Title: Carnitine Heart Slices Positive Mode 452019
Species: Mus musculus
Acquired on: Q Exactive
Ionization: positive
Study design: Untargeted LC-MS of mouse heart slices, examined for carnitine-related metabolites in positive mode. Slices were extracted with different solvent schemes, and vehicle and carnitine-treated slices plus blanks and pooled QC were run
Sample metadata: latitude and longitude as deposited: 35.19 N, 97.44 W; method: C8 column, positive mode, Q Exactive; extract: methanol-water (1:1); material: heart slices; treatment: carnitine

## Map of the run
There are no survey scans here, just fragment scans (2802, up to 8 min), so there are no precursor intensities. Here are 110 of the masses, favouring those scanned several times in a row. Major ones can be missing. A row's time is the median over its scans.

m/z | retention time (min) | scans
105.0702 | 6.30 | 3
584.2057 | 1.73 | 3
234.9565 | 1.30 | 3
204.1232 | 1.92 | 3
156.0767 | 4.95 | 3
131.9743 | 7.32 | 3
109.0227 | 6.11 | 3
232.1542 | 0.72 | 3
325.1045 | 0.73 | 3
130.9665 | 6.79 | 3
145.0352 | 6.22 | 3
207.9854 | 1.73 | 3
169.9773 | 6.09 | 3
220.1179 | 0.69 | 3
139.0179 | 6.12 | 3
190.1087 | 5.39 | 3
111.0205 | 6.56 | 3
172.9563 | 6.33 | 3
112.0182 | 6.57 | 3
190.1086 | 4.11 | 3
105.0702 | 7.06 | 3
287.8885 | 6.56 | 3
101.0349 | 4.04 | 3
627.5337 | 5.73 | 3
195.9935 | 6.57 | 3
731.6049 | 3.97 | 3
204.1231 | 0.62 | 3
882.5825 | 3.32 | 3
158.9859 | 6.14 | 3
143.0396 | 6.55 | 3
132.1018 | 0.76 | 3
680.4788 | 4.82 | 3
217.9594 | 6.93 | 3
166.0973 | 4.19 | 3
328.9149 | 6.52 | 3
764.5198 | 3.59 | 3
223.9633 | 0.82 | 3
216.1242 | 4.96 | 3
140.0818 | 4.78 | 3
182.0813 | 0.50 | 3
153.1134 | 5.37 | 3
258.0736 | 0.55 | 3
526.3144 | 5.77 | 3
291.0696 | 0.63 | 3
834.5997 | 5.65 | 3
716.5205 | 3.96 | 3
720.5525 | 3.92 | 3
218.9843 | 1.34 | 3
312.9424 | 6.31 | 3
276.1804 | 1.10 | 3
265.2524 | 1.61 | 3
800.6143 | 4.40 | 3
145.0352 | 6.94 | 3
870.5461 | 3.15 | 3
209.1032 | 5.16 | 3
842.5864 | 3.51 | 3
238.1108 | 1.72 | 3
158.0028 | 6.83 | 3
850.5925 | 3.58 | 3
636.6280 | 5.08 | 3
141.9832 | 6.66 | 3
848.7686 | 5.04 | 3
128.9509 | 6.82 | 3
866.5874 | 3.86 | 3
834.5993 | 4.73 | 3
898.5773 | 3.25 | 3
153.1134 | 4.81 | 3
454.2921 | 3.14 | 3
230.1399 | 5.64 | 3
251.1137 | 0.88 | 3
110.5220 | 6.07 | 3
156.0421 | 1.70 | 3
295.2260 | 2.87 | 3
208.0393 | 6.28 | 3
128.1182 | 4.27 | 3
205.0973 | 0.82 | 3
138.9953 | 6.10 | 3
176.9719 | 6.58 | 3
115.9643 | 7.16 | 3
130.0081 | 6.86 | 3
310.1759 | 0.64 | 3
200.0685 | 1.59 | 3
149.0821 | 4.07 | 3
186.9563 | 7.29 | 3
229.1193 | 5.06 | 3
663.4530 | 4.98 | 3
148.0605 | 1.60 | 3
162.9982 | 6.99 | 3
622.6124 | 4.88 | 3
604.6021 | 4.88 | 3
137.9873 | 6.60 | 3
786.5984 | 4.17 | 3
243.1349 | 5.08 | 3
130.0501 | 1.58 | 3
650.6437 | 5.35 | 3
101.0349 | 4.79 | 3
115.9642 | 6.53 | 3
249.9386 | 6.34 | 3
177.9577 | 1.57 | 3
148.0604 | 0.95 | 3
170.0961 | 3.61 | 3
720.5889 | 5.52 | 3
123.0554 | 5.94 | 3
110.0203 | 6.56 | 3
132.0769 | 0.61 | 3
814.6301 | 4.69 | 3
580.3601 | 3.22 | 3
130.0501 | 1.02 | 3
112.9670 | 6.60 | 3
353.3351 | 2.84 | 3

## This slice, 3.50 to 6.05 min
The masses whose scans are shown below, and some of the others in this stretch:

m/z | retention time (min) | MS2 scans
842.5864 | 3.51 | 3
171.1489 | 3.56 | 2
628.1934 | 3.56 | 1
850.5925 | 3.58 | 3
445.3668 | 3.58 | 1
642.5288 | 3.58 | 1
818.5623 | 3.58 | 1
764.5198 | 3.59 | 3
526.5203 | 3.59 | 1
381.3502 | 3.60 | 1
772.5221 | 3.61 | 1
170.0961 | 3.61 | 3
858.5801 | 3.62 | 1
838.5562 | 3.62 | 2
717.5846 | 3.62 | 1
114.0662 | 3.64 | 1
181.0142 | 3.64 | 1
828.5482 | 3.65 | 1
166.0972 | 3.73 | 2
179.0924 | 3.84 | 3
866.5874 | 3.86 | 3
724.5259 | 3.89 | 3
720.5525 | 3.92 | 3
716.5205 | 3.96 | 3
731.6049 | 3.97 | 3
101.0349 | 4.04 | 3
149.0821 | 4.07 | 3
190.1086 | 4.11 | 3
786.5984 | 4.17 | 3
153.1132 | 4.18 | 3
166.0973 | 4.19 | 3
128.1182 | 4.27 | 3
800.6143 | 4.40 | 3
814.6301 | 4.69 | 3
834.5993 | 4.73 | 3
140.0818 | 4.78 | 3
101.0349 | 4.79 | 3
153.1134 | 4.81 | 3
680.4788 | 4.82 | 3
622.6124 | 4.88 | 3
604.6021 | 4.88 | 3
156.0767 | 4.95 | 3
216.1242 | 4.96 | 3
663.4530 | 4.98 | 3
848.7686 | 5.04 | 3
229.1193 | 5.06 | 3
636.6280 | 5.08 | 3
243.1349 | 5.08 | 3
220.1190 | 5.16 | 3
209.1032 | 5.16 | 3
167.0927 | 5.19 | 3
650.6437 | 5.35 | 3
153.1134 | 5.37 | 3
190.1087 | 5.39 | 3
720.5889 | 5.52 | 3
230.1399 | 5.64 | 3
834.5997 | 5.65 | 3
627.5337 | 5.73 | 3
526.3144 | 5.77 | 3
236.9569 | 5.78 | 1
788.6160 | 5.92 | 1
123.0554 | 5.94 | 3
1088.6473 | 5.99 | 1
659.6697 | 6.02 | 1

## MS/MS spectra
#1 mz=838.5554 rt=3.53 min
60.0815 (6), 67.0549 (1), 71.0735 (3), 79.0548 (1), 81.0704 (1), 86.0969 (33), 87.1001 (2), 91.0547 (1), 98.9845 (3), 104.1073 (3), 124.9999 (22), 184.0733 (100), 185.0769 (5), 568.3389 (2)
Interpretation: Best ion formula, uncertain: C44H82NNaO10P+. This ion alone may not settle the call.
Annotated peaks: 86.0969 C5H12N+; 60.0815 C3H10N+

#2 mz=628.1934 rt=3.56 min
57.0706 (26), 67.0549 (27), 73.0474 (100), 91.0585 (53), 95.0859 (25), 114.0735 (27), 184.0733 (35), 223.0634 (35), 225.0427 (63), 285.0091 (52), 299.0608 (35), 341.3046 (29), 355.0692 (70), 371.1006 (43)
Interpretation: Reads as siloxane background ion.

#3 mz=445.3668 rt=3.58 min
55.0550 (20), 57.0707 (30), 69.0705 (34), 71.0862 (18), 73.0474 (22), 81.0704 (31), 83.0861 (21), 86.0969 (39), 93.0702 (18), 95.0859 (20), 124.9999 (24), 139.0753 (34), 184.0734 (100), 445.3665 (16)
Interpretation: Low-mass fragments fit 95.0859 C7H11+, 93.0702 C7H9+, 86.0969 C5H12N+, 83.0861 C6H11+, 81.0704 C6H9+, 71.0862 C5H11+, 69.0705 C5H9+, 57.0707 C4H9+, 55.0550 C4H7+. No confident formula. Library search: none.

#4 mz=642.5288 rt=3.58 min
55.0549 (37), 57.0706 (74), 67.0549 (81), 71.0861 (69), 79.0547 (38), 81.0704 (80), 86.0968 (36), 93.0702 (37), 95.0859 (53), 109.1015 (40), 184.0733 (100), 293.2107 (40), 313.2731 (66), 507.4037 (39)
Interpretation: Low-mass fragments fit 109.1015 C8H13+, 95.0859 C7H11+, 93.0702 C7H9+, 86.0968 C5H12N+, 81.0704 C6H9+, 79.0547 C6H7+, 71.0861 C5H11+, 67.0549 C5H7+, 57.0706 C4H9+, 55.0549 C4H7+. No confident formula. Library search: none.

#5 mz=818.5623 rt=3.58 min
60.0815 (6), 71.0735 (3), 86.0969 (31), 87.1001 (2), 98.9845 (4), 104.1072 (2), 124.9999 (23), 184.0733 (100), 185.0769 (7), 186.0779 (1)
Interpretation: Best ion formula, uncertain: C45H82NNaO8P+. Likely class: Glycerophospholipids. This ion alone may not settle the call.
Annotated peaks: 86.0969 C5H12N+; 60.0815 C3H10N+

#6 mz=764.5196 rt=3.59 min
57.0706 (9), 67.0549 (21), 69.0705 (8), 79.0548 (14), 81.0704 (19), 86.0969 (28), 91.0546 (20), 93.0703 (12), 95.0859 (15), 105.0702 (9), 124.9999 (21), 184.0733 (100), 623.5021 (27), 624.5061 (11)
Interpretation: Best ion formula, uncertain: C43H75NO8P+. Likely class: Glycerophospholipids.
Annotated peaks: 184.0733 C5H15NO4P+; 124.9999 C2H6O4P+; 105.0702 C8H9+; 95.0859 C7H11+; 93.0703 C7H9+; 91.0546 C7H7+; 86.0969 C5H12N+; 81.0704 C6H9+; 79.0548 C6H7+; 69.0705 C5H9+; 67.0549 C5H7+; 57.0706 C4H9+

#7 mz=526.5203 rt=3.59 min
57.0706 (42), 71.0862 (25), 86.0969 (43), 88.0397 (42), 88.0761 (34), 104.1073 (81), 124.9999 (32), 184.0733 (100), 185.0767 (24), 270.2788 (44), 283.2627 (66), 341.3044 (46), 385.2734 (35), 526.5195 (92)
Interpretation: Low-mass fragments fit 104.1073 C5H14NO+, 88.0761 C4H10NO+, 88.0397 C3H6NO2+, 86.0969 C5H12N+, 71.0862 C5H11+, 57.0706 C4H9+. Possible markers: 104.1073 (choline). No confident formula. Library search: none.

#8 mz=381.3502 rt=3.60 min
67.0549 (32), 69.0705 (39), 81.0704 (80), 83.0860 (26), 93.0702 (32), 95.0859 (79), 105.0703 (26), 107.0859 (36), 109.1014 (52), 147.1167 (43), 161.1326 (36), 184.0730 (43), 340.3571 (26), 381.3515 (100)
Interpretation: Candidate ion formulas, none certain: C28H45+, score 0.63. Under C28H45+: assigned ions: 161.1326 C12H17+, 147.1167 C11H15+, 109.1014 C8H13+, 107.0859 C8H11+, 105.0703 C8H9+, 95.0859 C7H11+, 93.0702 C7H9+, 83.0860 C6H11+, 81.0704 C6H9+, 69.0705 C5H9+, 67.0549 C5H7+. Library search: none.

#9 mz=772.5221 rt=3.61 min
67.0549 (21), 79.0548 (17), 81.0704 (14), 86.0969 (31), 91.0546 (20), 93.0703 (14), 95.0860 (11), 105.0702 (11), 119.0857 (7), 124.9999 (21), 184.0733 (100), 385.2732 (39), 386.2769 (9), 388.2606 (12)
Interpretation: Low-mass fragments fit 119.0857 C9H11+, 105.0702 C8H9+, 95.0860 C7H11+, 93.0703 C7H9+, 91.0546 C7H7+, 86.0969 C5H12N+, 81.0704 C6H9+, 79.0548 C6H7+, 67.0549 C5H7+. Possible markers: 91.0546 (benzyl or tropylium). No confident formula. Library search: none.

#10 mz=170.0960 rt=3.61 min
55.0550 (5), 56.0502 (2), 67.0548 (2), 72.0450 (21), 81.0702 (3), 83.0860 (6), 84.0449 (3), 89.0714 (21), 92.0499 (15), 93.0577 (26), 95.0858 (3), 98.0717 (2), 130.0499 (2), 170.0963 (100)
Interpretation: Composition C12H12N+; not identified further.

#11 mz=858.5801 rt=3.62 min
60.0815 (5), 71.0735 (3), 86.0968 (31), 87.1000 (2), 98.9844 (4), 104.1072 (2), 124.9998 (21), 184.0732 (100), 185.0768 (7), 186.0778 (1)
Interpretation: Low-mass fragments fit 86.0968 C5H12N+, 60.0815 C3H10N+. No confident formula. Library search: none.

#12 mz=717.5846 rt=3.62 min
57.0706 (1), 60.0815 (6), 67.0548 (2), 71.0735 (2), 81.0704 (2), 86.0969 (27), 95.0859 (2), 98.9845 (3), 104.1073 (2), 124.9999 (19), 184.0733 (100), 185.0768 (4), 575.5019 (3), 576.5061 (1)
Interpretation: A weak lead: SM 35:1;O2, C40H82N2O6P, [M]+.
Annotated peaks: 184.0733 C5H15NO4P+; 124.9999 C2H6O4P+; 86.0969 C5H12N+; 60.0815 C3H10N+

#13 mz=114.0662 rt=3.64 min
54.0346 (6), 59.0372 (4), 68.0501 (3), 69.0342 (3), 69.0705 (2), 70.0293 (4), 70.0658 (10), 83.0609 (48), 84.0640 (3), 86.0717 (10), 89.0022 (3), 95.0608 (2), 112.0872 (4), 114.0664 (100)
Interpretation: Likely formula C4H7N3O ([M+H]+, ion C4H8N3O+).

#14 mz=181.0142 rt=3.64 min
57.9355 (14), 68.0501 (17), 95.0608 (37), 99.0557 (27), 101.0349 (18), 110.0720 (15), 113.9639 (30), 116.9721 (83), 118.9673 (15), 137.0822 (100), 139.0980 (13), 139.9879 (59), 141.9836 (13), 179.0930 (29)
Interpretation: Reads as inorganic or metal-containing ion. This scan alone may not settle the call.

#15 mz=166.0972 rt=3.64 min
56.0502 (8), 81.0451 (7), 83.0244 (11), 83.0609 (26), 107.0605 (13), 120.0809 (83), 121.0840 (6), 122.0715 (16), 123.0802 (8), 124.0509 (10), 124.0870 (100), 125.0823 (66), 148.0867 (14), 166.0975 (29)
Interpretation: Likely formula C8H11N3O ([M+H]+, ion C8H12N3O+).
Annotated peaks: 166.0975 C8H12N3O+ (precursor); 148.0867 C8H10N3+ (loss of H2O); 124.0870 C6H10N3+ (loss of C2H2O); 124.0509 C5H6N3O+ (loss of C3H6); 122.0715 C6H8N3+ (loss of C2H4O); 107.0605 C6H7N2+ (loss of C2H5NO); 83.0609 C4H7N2+ (loss of C4H5NO); 83.0244 C3H3N2O+ (loss of C5H9N); 81.0451 C4H5N2+ (loss of C4H7NO); 56.0502 C3H6N+
Possible structures for C8H11N3O [M+H]+ (probability): N-(4,6-dimethylpyrimidin-2-yl)acetamide, CC(=O)Nc1nc(C)cc(C)n1 (0.10); not listed (0.90)

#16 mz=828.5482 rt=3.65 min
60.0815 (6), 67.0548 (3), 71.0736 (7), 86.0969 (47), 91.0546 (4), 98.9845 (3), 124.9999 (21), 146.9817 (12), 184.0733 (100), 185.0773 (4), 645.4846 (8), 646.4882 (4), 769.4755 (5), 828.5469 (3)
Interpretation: Best ion formula, uncertain: C46H80NNaO8P+. Likely class: Glycerophospholipids.
Annotated peaks: 828.5469 C46H80NNaO8P+ (precursor); 146.9817 C2H5NaO4P+; 91.0546 C7H7+; 86.0969 C5H12N+; 60.0815 C3H10N+

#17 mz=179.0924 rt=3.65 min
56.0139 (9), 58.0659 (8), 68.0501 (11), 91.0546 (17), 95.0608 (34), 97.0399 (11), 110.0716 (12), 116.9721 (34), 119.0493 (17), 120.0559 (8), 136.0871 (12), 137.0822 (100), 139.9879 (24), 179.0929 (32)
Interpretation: Likely formula C8H10N4O ([M+H]+, ion C8H11N4O+).
Annotated peaks: 179.0929 C8H11N4O+ (precursor); 137.0822 C6H9N4+ (loss of C2H2O); 136.0871 C7H10N3+ (loss of HNCO); 120.0559 C6H6N3+ (loss of C2H5NO); 110.0716 C5H8N3+ (loss of C3H3NO); 97.0399 C4H5N2O+ (loss of C4H6N2); 95.0608 C5H7N2+ (loss of C3H4N2O); 68.0501 C4H6N+; 58.0659 C3H8N+; 56.0139 C2H2NO+

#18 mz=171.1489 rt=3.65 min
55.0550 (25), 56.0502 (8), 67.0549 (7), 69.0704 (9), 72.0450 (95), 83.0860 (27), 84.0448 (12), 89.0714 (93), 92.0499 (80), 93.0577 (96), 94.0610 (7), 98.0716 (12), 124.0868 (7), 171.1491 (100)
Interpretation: Likely formula C9H18N2O ([M+H]+, ion C9H19N2O+).
Annotated peaks: 171.1491 C9H19N2O+ (precursor); 93.0577 C6H7N+•; 92.0499 C6H6N+; 89.0714 C3H9N2O+ (loss of C6H10); 84.0448 C4H6NO+ (loss of C5H13N); 83.0860 C6H11+ (loss of C3H8N2O); 72.0450 C3H6NO+ (loss of C6H13N); 69.0704 C5H9+; 67.0549 C5H7+; 56.0502 C3H6N+; 55.0550 C4H7+
Possible structures for C9H18N2O [M+H]+ (probability): 3-Cyclohexyl-1,1-dimethylurea, CN(C)C(=O)NC1CCCCC1 (0.36); not listed (0.64)

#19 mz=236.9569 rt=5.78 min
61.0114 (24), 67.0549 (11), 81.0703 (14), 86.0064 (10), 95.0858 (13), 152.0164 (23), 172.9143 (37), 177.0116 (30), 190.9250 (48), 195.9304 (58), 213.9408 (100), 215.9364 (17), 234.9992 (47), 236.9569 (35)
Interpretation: No confident formula. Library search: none.

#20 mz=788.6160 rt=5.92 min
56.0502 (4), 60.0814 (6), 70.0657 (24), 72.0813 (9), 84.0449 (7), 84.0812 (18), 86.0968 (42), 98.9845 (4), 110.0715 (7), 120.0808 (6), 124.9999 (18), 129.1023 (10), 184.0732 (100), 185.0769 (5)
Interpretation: Level 3: PC 36:1 | C44H86NO8P | [M+H]+.
Annotated peaks: 184.0732 C5H15NO4P+; 124.9999 C2H6O4P+; 120.0808 C8H10N+; 86.0968 C5H12N+; 84.0812 C5H10N+; 84.0449 C4H6NO+; 72.0813 C4H10N+; 70.0657 C4H8N+; 60.0814 C3H10N+; 56.0502 C3H6N+

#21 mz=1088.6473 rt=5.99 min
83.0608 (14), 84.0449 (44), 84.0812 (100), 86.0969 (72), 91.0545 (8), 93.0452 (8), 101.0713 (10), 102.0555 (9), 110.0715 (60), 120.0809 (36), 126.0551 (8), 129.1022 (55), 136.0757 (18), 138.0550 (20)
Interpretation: Low-mass fragments fit 126.0551 C6H8NO2+, 120.0809 C8H10N+, 110.0715 C5H8N3+, 102.0555 C4H8NO2+, 101.0713 C4H9N2O+, 93.0452 C5H5N2+, 91.0545 C7H7+, 86.0969 C5H12N+, 84.0812 C5H10N+, 84.0449 C4H6NO+, 83.0608 C4H7N2+. Possible markers: 120.0809 (phenylalanine immonium), 110.0715 (histidine immonium), 84.0812 (lysine or pipecolate immonium). No confident formula. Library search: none.

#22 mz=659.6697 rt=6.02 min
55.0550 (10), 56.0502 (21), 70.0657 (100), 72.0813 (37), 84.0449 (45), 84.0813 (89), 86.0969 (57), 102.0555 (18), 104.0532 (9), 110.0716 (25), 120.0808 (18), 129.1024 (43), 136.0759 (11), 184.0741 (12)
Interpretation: Low-mass fragments fit 136.0759 C8H10NO+, 120.0808 C8H10N+, 110.0716 C5H8N3+, 102.0555 C4H8NO2+, 86.0969 C5H12N+, 84.0813 C5H10N+, 84.0449 C4H6NO+, 72.0813 C4H10N+, 70.0657 C4H8N+, 56.0502 C3H6N+, 55.0550 C4H7+. Possible markers: 120.0808 (phenylalanine immonium), 110.0716 (histidine immonium), 84.0813 (lysine or pipecolate immonium). No confident formula. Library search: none.

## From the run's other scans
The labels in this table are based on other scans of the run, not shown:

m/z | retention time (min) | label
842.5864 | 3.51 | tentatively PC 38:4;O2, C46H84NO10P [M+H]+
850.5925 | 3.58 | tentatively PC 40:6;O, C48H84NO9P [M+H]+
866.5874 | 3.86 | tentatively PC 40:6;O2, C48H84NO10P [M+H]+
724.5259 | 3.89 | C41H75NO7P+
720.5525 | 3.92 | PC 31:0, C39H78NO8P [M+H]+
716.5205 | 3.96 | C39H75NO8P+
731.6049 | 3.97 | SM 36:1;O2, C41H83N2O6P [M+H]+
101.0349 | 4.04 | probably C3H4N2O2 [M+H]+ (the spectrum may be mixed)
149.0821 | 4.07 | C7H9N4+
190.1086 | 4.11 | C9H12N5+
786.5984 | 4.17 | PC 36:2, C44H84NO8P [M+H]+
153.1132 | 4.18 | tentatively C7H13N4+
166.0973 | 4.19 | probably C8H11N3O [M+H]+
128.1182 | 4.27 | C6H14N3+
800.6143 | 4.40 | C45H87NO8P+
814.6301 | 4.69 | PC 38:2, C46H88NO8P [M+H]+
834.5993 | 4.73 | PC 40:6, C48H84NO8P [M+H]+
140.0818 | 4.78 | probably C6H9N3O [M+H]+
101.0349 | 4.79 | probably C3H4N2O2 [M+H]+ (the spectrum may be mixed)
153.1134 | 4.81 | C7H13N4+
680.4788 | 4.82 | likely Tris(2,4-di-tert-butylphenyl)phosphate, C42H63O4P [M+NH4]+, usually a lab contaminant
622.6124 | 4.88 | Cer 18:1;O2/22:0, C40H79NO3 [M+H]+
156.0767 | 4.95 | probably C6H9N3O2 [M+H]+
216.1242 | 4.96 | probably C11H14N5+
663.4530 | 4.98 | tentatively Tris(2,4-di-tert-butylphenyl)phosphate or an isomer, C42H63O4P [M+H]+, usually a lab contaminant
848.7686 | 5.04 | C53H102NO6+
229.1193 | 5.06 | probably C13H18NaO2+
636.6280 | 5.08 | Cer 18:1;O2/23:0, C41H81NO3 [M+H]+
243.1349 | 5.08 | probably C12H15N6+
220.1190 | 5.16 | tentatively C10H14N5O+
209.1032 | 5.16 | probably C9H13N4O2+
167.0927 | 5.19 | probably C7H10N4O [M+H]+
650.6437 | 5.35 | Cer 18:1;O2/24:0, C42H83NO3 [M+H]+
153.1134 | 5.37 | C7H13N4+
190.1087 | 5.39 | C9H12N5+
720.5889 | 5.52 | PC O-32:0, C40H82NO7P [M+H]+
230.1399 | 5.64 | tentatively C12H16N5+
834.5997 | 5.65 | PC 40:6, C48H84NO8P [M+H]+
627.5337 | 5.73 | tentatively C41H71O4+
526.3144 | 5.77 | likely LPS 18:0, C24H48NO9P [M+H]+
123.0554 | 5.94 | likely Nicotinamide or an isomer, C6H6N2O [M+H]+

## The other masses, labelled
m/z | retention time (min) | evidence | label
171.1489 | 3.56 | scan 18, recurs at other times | probably C9H18N2O [M+H]+ (perhaps background, or a peak's tail)
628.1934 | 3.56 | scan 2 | probably a siloxane background ion
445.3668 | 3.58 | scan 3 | unknown
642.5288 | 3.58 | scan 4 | unknown
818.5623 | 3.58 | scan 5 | tentatively C45H82NNaO8P+
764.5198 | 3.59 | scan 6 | tentatively C43H75NO8P+
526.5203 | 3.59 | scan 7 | unknown
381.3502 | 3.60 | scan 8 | unknown
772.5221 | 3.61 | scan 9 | unknown
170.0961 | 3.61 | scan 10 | probably C12H12N+
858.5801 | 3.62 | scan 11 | unknown
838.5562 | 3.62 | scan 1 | tentatively C44H82NNaO10P+
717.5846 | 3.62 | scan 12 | tentatively SM 35:1;O2, C40H82N2O6P [M]+
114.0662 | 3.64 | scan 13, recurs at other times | probably C4H7N3O [M+H]+ (perhaps background, or a peak's tail)
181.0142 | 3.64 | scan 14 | probably an inorganic or metal-containing ion
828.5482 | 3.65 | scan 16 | tentatively C46H80NNaO8P+
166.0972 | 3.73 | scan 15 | probably C8H11N3O [M+H]+
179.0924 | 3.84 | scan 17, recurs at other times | probably C8H10N4O [M+H]+ (perhaps background, or a peak's tail)
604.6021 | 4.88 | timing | probably [M+H-H2O]+ of the molecule that gives 622.6124 (Cer 18:1;O2/22:0)
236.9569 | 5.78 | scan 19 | unknown
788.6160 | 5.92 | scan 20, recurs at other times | PC 36:1, C44H86NO8P [M+H]+ (perhaps background, or a peak's tail)
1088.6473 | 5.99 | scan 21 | unknown
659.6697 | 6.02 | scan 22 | unknown

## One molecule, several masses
- At 4.88 min, 2 masses probably come from one molecule, Cer 18:1;O2/22:0 (C40H79NO3): 622.6124 [M+H]+ and 604.6021 [M+H-H2O]+.